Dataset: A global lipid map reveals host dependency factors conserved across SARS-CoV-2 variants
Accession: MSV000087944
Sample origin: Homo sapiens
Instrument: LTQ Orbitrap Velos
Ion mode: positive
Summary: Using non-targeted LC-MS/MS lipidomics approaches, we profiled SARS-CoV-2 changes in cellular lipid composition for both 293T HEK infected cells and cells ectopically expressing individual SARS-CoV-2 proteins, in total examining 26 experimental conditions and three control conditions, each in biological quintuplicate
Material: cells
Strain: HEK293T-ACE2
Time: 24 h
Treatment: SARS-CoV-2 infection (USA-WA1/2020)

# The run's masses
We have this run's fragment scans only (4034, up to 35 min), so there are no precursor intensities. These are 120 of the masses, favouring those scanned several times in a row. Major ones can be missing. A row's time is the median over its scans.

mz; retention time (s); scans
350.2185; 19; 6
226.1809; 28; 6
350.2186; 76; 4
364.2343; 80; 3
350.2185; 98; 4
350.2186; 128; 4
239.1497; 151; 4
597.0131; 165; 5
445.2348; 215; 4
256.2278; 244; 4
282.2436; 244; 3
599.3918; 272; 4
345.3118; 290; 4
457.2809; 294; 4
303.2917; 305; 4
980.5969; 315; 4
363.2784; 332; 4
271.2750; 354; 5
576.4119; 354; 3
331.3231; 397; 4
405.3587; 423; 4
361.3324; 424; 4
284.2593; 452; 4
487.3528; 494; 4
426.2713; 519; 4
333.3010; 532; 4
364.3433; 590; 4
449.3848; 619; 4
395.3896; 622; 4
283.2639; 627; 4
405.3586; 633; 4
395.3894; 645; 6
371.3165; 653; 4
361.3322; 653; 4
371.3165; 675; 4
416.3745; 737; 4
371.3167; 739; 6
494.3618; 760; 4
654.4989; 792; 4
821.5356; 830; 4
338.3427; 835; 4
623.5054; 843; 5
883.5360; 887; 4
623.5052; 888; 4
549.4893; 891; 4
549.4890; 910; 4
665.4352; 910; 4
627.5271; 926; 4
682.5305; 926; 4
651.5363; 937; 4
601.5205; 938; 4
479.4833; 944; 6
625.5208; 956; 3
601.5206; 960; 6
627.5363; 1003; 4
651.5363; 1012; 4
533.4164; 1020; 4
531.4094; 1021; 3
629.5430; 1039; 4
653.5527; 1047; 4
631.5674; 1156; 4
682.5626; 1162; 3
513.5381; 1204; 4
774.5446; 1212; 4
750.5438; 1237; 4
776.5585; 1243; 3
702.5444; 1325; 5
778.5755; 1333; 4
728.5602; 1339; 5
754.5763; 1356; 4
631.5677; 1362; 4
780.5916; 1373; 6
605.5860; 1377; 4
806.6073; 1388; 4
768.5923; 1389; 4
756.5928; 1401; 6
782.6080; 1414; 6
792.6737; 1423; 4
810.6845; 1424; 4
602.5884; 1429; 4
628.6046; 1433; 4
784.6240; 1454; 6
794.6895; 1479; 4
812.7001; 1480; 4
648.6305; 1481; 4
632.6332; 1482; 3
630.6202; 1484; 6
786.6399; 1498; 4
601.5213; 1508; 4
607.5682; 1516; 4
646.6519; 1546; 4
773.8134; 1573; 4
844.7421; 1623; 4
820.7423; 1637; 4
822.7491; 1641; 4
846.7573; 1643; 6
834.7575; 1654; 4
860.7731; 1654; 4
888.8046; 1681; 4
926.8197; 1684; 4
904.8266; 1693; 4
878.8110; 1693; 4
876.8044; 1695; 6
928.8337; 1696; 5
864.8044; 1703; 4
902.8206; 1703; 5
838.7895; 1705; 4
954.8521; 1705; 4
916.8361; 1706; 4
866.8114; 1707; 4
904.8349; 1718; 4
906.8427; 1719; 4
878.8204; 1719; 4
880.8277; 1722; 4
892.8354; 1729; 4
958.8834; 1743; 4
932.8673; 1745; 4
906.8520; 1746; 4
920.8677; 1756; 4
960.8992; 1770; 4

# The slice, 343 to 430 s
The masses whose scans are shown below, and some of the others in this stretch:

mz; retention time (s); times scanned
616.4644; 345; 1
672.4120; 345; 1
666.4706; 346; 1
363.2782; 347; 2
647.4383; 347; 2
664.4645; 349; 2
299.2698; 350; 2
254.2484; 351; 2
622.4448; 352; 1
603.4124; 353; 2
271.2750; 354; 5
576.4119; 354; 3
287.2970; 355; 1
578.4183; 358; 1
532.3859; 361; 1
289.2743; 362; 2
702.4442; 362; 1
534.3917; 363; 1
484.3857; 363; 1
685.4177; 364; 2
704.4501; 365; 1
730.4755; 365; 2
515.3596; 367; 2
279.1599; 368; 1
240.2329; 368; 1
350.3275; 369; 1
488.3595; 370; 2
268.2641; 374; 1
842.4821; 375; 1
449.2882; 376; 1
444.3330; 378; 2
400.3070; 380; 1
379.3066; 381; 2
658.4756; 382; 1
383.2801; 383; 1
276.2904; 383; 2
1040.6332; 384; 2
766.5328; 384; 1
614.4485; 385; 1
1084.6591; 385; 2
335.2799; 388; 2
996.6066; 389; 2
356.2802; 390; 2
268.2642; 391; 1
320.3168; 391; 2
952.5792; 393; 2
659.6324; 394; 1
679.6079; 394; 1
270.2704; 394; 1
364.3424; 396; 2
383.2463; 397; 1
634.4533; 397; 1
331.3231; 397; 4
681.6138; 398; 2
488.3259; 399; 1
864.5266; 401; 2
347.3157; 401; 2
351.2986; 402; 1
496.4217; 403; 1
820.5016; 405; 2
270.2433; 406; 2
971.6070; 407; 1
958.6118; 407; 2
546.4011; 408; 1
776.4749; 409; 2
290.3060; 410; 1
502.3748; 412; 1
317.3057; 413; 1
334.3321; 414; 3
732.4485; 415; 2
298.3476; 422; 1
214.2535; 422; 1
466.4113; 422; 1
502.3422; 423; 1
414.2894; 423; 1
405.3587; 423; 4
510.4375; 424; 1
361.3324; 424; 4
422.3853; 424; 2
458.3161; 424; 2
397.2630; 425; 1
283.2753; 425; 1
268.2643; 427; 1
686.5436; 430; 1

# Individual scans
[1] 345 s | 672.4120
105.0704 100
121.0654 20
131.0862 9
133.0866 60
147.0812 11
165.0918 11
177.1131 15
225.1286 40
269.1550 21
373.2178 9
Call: C38H58NO9+; most likely C38H54O9 as [M+NH4]+. No structure assigned. (p = 0.74).
Chance of each structure for C38H54O9 [M+NH4]+:
0.15 CC(OCCOCCOCCOCCOCCOCCOCCOCCOc1ccc(C(C)c2ccccc2)cc1)c1ccccc1 (in silico)
0.85 other
Assigned peaks:
105.0704 = C8H9+
121.0654 = C8H9O+
131.0862 = C10H11+
147.0812 = C10H11O+
165.0918 = C10H13O2+
225.1286 = C16H17O+
269.1550 = C18H21O2+

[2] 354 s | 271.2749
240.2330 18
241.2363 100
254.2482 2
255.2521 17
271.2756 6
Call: Ion formula C16H35N2O+; adduct and structure open. A better scan would help confirm this. Much of the strong signal is not assigned to this ion.

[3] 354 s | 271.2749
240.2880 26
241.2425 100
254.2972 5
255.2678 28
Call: Ion formula C16H35N2O+; adduct and structure open. A better scan would help confirm this. Much of the strong signal is not assigned to this ion.

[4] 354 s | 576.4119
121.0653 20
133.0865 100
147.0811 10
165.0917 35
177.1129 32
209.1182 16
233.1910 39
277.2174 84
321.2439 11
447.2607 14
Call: Tentatively Anapoe-X-114, CC(C)(C)CC(C)(C)c1ccc(OCCOCCOCCOCCOCCOCCOCCOCCO)cc1 (C30H54O9, [M+NH4]+). (p = 0.61).
Chance of each structure for C30H54O9 [M+NH4]+:
0.61 Anapoe-X-114, CC(C)(C)CC(C)(C)c1ccc(OCCOCCOCCOCCOCCOCCOCCOCCO)cc1
0.39 other
Assigned peaks:
121.0653 = C8H9O+
133.0865 = C6H13O3+
147.0811 = C10H11O+
165.0917 = C10H13O2+
177.1129 = C8H17O4+
209.1182 = C12H17O3+
233.1910 = C16H25O+
277.2174 = C18H29O2+
447.2607 = C22H39O9+

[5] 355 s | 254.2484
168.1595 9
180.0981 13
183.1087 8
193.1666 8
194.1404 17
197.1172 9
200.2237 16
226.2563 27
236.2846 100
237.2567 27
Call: Ion formula C16H32NO+; adduct and structure open. A better scan would help confirm this. Much of the strong signal is not assigned to this ion.

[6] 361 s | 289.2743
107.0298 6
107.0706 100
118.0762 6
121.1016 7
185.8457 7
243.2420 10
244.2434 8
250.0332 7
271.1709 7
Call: C17H37O3+; most likely C17H36O3 as [M+H]+. No structure assigned. (p = 0.71).
Chance of each structure for C17H36O3 [M+H]+:
0.33 2-(2-tridecoxyethoxy)ethanol, CCCCCCCCCCCCCOCCOCCO
0.67 other
Assigned peaks:
107.0706 = C4H11O3+
121.1016 = C9H13+

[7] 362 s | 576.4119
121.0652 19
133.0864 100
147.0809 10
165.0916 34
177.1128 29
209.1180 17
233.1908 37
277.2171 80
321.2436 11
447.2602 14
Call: Tentatively Anapoe-X-114, CC(C)(C)CC(C)(C)c1ccc(OCCOCCOCCOCCOCCOCCOCCOCCO)cc1 (C30H54O9, [M+NH4]+). (p = 0.61).
Chance of each structure for C30H54O9 [M+NH4]+:
0.61 Anapoe-X-114, CC(C)(C)CC(C)(C)c1ccc(OCCOCCOCCOCCOCCOCCOCCOCCO)cc1
0.39 other
Assigned peaks:
121.0652 = C8H9O+
133.0864 = C6H13O3+
147.0809 = C10H11O+
165.0916 = C10H13O2+
177.1128 = C8H17O4+
209.1180 = C12H17O3+
233.1908 = C16H25O+
277.2171 = C18H29O2+
447.2602 = C22H39O9+

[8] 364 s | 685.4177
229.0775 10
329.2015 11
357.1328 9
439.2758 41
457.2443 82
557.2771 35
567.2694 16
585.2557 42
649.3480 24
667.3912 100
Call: Best ion formula, uncertain: C36H61O12+. A better scan would help confirm this. Much of the strong signal is not assigned to this ion.

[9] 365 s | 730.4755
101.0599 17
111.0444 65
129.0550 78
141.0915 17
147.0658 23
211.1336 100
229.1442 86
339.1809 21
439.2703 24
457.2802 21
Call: C38H68NO12+; most likely C38H64O12 as [M+NH4]+. No structure assigned. (p = 0.87).
Assigned peaks:
101.0599 = C5H9O2+
111.0444 = C6H7O2+
129.0550 = C6H9O3+
141.0915 = C8H13O2+
147.0658 = C6H11O4+
211.1336 = C12H19O3+
229.1442 = C12H21O4+
339.1809 = C18H27O6+
439.2703 = C24H39O7+
457.2802 = C24H41O8+

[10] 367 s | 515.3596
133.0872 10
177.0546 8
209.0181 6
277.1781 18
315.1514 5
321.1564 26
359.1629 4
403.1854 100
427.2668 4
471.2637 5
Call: Ion formula C28H51O8+; adduct and structure open. A better scan would help confirm this. Much of the strong signal is not assigned to this ion.

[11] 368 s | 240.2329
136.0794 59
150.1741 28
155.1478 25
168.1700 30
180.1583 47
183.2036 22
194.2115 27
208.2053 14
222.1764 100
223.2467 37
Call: Best ion formula, uncertain: C15H30NO+. A better scan would help confirm this. Much of the strong signal is not assigned to this ion.

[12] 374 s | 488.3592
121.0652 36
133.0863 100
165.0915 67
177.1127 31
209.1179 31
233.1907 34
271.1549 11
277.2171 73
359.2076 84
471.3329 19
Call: [M+NH4]+ of C26H46O7, probably CC(C)(C)CC(C)(C)c1ccc(OCCOCCOCCOCCOCCOCCO)cc1. (p = 0.73).
Chance of each structure for C26H46O7 [M+NH4]+:
0.73 CC(C)(C)CC(C)(C)c1ccc(OCCOCCOCCOCCOCCOCCO)cc1
0.27 other
Assigned peaks:
121.0652 = C8H9O+
165.0915 = C10H13O2+
209.1179 = C12H17O3+
233.1907 = C16H25O+ (*CCOc1ccc(C(C)(C)CC(C)(C)C)cc1)
271.1549 = C14H23O5+
359.2076 = C18H31O7+ (*c1ccc(OCCOCCOCCOCCOCCOCCO)cc1)
471.3329 = C26H47O7+ loss of NH3

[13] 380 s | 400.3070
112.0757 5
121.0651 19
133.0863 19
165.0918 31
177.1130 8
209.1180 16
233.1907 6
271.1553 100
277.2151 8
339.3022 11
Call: [M+NH4]+ of C22H38O5, probably Triton X-45(n=4), CC(C)(C)CC(C)(C)c1ccc(OCCOCCOCCOCCO)cc1. (p = 0.73).
Chance of each structure for C22H38O5 [M+NH4]+:
0.73 Triton X-45(n=4), CC(C)(C)CC(C)(C)c1ccc(OCCOCCOCCOCCO)cc1
0.04 CCCCCC(C)(C)c1ccc(OCCOCCOCCOCCO)cc1
0.23 other
Assigned peaks:
121.0651 = C8H9O+
165.0918 = C10H13O2+
209.1180 = C12H17O3+
271.1553 = C14H23O5+ (*c1ccc(OCCOCCOCCOCCO)cc1)

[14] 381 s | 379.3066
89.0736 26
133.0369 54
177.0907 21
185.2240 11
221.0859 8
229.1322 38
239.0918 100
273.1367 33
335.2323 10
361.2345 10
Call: Ion formula C20H43O6+; adduct and structure open. A better scan would help confirm this. Much of the strong signal is not assigned to this ion.

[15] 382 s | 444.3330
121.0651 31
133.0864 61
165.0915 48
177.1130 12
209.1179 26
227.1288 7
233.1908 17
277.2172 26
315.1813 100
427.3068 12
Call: [M+NH4]+ of C24H42O6, probably CC(C)(C)CC(C)(C)c1ccc(OCCOCCOCCOCCOCCO)cc1. (p = 0.71).
Chance of each structure for C24H42O6 [M+NH4]+:
0.71 CC(C)(C)CC(C)(C)c1ccc(OCCOCCOCCOCCOCCO)cc1
0.04 CCCCCC(C)(C)c1ccc(OCCOCCOCCOCCOCCO)cc1
0.25 other
Assigned peaks:
121.0651 = C8H9O+
165.0915 = C10H13O2+
209.1179 = C12H17O3+
227.1288 = C12H19O4+
233.1908 = C16H25O+ (*CCOc1ccc(C(C)(C)CC(C)(C)C)cc1)
315.1813 = C16H27O6+ (*c1ccc(OCCOCCOCCOCCOCCO)cc1)
427.3068 = C24H43O6+ loss of NH3

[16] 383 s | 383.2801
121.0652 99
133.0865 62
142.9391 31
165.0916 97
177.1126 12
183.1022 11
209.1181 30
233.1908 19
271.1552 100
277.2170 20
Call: Appears at about the same time as scan 13, and the two masses fit one molecule, C22H38O5, as [M+NH4]+ there and [M+H]+ here. So this ion is probably C22H39O5+.
Assigned peaks:
121.0652 = C8H9O+
165.0916 = C10H13O2+
183.1022 = C10H15O3+
209.1181 = C12H17O3+
233.1908 = C16H25O+
271.1552 = C14H23O5+
277.2170 = C18H29O2+

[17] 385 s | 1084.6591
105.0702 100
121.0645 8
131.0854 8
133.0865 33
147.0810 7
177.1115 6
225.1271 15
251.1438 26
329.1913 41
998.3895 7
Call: Low-mass fragments fit 133.0865 C6H13O3+, 131.0854 C10H11+, 105.0702 C8H9+.

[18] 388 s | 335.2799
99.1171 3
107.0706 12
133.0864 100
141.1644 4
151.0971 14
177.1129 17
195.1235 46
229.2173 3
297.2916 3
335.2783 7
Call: Tentatively 2-[2-[2-(2-decoxyethoxy)ethoxy]ethoxy]ethanol, CCCCCCCCCCOCCOCCOCCOCCO or a related isomer (C18H38O5, [M+H]+). (p = 0.63).
Assigned peaks:
107.0706 = C4H11O3+
151.0971 = C6H15O4+
195.1235 = C8H19O5+
335.2783 = C18H39O5+ (precursor)

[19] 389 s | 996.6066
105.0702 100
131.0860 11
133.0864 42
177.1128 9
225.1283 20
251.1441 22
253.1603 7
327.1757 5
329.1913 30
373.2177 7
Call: Low-mass fragments fit 133.0864 C6H13O3+, 131.0860 C10H11+, 105.0702 C8H9+.

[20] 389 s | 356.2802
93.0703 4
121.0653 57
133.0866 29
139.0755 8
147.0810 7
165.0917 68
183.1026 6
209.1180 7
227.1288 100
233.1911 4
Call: Tentatively CC(C)(C)CC(C)(C)c1ccc(OCCOCCOCCO)cc1 (C20H34O4, [M+NH4]+). (p = 0.64).
Chance of each structure for C20H34O4 [M+NH4]+:
0.64 CC(C)(C)CC(C)(C)c1ccc(OCCOCCOCCO)cc1
0.06 CCCCCC(C)(C)c1ccc(OCCOCCOCCO)cc1
0.30 other
Assigned peaks:
121.0653 = C8H9O+
139.0755 = C8H11O2+
147.0810 = C10H11O+
165.0917 = C10H13O2+
183.1026 = C10H15O3+
227.1288 = C12H19O4+

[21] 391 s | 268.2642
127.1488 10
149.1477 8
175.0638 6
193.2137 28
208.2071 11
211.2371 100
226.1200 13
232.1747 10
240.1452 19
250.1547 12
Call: Best ion formula, uncertain: C17H34NO+. A better scan would help confirm this. Much of the strong signal is not assigned to this ion.

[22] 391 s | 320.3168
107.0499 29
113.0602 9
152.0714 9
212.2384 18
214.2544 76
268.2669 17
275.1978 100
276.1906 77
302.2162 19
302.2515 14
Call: Best ion formula, uncertain: C18H42NO3+. This ion alone may not settle the call.

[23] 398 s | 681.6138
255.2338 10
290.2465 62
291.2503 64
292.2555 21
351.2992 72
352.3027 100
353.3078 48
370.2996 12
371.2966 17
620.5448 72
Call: No confident match or formula.

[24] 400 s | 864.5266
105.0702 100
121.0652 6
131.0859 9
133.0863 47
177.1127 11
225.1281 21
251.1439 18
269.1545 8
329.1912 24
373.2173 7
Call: Low-mass fragments fit 133.0863 C6H13O3+, 131.0859 C10H11+, 121.0652 C8H9O+, 105.0702 C8H9+.

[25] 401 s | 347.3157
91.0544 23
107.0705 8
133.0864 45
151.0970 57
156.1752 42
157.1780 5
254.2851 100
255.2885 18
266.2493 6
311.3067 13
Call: C20H43O4+; most likely C20H42O4 as [M+H]+. No structure assigned.

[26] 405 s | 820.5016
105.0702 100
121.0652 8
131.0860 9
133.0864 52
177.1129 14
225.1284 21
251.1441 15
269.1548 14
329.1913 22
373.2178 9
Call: Low-mass fragments fit 133.0864 C6H13O3+, 131.0860 C10H11+, 121.0652 C8H9O+, 105.0702 C8H9+.

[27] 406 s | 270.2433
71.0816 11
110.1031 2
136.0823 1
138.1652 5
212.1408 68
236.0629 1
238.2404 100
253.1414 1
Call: Best ion formula, uncertain: C16H32NO2+. Much of the strong signal is not assigned to this ion.

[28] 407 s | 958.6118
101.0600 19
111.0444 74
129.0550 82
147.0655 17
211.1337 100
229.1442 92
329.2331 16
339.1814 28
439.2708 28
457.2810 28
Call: Low-mass fragments fit 129.0550 C6H9O3+, 111.0444 C6H7O2+, 101.0600 C5H9O2+.

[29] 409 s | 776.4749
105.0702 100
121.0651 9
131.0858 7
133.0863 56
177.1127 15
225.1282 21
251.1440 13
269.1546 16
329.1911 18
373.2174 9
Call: Low-mass fragments fit 133.0863 C6H13O3+, 131.0858 C10H11+, 121.0651 C8H9O+, 105.0702 C8H9+.

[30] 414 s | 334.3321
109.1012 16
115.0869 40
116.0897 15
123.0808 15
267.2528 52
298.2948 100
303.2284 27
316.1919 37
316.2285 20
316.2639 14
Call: Low-mass fragments fit 123.0808 C8H11O+, 115.0869 C5H11N2O+, 109.1012 C8H13+.

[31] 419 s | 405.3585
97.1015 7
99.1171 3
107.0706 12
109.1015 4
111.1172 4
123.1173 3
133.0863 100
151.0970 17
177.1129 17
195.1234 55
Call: C23H49O5+; most likely C23H48O5 as [M+H]+. No structure assigned. (p = 0.99). Likely class: Organooxygen compounds.
Assigned peaks:
97.1015 = C7H13+
107.0706 = C4H11O3+
109.1015 = C8H13+
111.1172 = C8H15+
151.0970 = C6H15O4+
195.1234 = C8H19O5+

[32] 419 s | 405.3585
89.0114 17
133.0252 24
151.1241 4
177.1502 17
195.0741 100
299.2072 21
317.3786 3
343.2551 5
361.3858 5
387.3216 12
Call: Ion formula C23H49O5+; adduct and structure open. A better scan would help confirm this. Much of the strong signal is not assigned to this ion.

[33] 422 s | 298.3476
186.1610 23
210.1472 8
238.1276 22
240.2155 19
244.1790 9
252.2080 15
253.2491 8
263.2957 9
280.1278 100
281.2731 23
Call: Best ion formula, uncertain: C20H44N+. Much of the strong signal is not assigned to this ion.

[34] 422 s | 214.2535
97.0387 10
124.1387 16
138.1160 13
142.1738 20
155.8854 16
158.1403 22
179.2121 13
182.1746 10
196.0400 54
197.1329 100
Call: Ion formula C14H32N+; adduct and structure open. Much of the strong signal is not assigned to this ion.

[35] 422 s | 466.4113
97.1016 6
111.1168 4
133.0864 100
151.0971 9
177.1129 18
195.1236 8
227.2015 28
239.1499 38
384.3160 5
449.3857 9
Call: C25H56NO6+; most likely C25H52O6 as [M+NH4]+. No structure assigned. A better scan would help confirm this. (p = 0.89).
Chance of each structure for C25H52O6 [M+NH4]+:
0.44 CCCCCCCCCCCCCCCOCCOCCOCCOCCOCCO
0.56 other
Assigned peaks:
97.1016 = C7H13+
111.1168 = C8H15+
151.0971 = C6H15O4+
195.1236 = C8H19O5+
227.2015 = C14H27O2+
239.1499 = C10H23O6+
449.3857 = C25H53O6+ loss of NH3

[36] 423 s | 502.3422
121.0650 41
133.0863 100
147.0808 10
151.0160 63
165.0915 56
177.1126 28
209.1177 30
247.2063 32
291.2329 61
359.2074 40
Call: Low-mass fragments fit 133.0863 C6H13O3+, 121.0650 C8H9O+.

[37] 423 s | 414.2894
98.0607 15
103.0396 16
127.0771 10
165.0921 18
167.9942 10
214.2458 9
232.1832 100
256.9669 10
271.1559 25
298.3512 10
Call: Low-mass fragments fit 165.0921 C10H13O2+, 103.0396 C4H7O3+, 98.0607 C5H8NO+.

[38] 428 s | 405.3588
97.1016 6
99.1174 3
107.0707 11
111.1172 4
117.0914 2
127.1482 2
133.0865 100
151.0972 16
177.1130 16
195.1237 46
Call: C23H49O5+; most likely C23H48O5 as [M+H]+. No structure assigned. (p = 0.99).
Assigned peaks:
97.1016 = C7H13+
107.0707 = C4H11O3+
151.0972 = C6H15O4+
195.1237 = C8H19O5+

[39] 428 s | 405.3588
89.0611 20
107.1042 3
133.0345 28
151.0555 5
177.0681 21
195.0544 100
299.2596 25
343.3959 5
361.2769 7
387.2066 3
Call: Ion formula C23H49O5+; adduct and structure open. A better scan would help confirm this. Much of the strong signal is not assigned to this ion.

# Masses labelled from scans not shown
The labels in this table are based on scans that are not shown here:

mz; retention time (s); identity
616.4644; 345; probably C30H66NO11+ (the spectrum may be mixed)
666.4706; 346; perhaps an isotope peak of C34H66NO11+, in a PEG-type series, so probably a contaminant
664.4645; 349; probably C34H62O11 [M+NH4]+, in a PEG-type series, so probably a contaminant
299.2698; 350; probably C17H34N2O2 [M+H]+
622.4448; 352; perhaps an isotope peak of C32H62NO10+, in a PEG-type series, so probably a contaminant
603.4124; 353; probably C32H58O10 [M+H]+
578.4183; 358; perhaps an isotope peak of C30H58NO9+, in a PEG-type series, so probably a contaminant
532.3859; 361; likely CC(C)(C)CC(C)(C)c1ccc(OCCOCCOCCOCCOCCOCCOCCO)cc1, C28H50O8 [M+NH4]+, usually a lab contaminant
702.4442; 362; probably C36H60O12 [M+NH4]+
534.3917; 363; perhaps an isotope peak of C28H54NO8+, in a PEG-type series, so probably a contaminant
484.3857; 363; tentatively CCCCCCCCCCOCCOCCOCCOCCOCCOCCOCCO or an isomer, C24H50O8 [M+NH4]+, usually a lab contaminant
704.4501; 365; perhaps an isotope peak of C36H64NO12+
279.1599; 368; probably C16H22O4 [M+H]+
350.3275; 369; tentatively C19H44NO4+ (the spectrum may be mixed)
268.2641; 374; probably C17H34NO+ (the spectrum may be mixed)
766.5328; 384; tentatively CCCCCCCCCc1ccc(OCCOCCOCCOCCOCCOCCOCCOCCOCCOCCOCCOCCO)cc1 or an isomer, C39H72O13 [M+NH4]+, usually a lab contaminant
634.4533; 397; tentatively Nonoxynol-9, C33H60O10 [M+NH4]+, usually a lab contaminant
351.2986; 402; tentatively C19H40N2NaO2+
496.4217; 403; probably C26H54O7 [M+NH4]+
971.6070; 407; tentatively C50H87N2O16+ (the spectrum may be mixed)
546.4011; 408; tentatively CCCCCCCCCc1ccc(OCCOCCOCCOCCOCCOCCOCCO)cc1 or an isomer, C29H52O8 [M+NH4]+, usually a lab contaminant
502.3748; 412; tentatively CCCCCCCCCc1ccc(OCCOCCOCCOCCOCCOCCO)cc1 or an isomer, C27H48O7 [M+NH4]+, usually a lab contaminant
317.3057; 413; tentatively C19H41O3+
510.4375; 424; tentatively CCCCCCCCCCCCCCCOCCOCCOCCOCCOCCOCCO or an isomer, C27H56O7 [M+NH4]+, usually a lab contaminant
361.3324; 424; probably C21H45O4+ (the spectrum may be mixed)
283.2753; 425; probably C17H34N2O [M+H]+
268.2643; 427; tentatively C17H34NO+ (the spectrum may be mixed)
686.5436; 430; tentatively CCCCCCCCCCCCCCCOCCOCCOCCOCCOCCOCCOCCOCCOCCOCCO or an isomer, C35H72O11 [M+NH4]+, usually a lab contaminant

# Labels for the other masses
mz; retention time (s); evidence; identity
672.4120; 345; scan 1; probably C38H54O9 [M+NH4]+, in a PEG-type series, so probably a contaminant
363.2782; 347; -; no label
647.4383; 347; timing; probably [M+H]+ of the molecule that gives 664.4645 (C34H62O11), in a PEG-type series, so probably a contaminant
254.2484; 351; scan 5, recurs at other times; probably C16H32NO+ (the spectrum may be mixed) (perhaps background, or a peak's tail)
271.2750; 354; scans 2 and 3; probably C16H35N2O+ (the spectrum may be mixed)
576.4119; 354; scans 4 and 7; tentatively Anapoe-X-114, C30H54O9 [M+NH4]+, usually a lab contaminant
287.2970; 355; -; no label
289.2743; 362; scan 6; probably C17H36O3 [M+H]+
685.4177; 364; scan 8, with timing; probably [M+H]+ of the molecule that gives 702.4442 (C36H60O12)
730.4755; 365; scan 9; probably C38H64O12 [M+NH4]+
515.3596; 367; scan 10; probably C28H51O8+ (the spectrum may be mixed)
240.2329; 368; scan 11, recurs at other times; tentatively C15H30NO+ (the spectrum may be mixed) (perhaps background, or a peak's tail)
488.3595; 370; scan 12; likely CC(C)(C)CC(C)(C)c1ccc(OCCOCCOCCOCCOCCOCCO)cc1, C26H46O7 [M+NH4]+, usually a lab contaminant
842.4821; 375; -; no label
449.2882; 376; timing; probably [M+Na]+ of the molecule that gives 444.3330 (likely CC(C)(C)CC(C)(C)c1ccc(OCCOCCOCCOCCOCCO)cc1), usually a lab contaminant
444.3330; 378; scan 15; likely CC(C)(C)CC(C)(C)c1ccc(OCCOCCOCCOCCOCCO)cc1, C24H42O6 [M+NH4]+, usually a lab contaminant
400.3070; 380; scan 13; likely Triton X-45(n=4), C22H38O5 [M+NH4]+, usually a lab contaminant
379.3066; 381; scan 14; probably C20H43O6+ (the spectrum may be mixed)
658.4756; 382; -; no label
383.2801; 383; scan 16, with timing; probably [M+H]+ of the molecule that gives 400.3070 (likely Triton X-45(n=4)), usually a lab contaminant
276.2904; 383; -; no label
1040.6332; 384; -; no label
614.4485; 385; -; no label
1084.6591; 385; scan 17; no label
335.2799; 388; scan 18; tentatively 2-[2-[2-(2-decoxyethoxy)ethoxy]ethoxy]ethanol or an isomer, C18H38O5 [M+H]+, usually a lab contaminant
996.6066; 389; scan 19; no label
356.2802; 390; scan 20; tentatively CC(C)(C)CC(C)(C)c1ccc(OCCOCCOCCO)cc1, C20H34O4 [M+NH4]+, usually a lab contaminant
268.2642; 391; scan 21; tentatively C17H34NO+ (the spectrum may be mixed)
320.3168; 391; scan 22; tentatively C18H42NO3+
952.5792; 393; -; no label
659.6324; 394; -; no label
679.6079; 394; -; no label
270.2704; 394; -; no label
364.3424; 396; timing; probably [M+NH4]+ of the molecule that gives 347.3157 (C20H42O4)
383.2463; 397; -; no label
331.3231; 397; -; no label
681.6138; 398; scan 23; no label
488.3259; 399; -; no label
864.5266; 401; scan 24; no label
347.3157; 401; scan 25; probably C20H42O4 [M+H]+
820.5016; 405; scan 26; no label
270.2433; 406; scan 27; tentatively C16H32NO2+ (the spectrum may be mixed)
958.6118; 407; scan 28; no label
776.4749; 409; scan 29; no label
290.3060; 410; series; probably a PEG-type polymer or detergent, in a series 44.026 Da apart in neutral mass
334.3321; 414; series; probably a PEG-type polymer or detergent, in a series 44.026 Da apart in neutral mass
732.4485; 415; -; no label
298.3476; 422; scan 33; tentatively C20H44N+ (the spectrum may be mixed)
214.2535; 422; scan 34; probably C14H32N+ (the spectrum may be mixed)
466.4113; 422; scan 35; probably C25H52O6 [M+NH4]+, in a PEG-type series, so probably a contaminant
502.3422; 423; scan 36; no label
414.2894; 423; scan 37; no label
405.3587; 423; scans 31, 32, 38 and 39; probably C23H48O5 [M+H]+
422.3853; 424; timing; probably [M+NH4]+ of the molecule that gives 405.3587 (C23H48O5)
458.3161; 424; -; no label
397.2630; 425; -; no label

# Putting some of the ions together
- At 349 s, 2 masses probably come from one molecule, C34H62O11, in a PEG-type series, so probably a contaminant: 664.4645 [M+NH4]+ and 647.4383 [M+H]+.
- At 362 s, 2 masses probably come from one molecule, C36H60O12: 702.4442 [M+NH4]+ and 685.4177 [M+H]+.
- At 378 s, 2 masses probably come from one molecule, likely CC(C)(C)CC(C)(C)c1ccc(OCCOCCOCCOCCOCCO)cc1 (C24H42O6), usually a lab contaminant: 444.3330 [M+NH4]+ and 449.2882 [M+Na]+.
- At 380 s, 2 masses probably come from one molecule, likely Triton X-45(n=4) (C22H38O5), usually a lab contaminant: 400.3070 [M+NH4]+ and 383.2801 [M+H]+.
- At 401 s, 2 masses probably come from one molecule, C20H42O4: 347.3157 [M+H]+ and 364.3424 [M+NH4]+.
- At 423 s, 2 masses probably come from one molecule, C23H48O5: 405.3587 [M+H]+ and 422.3853 [M+NH4]+.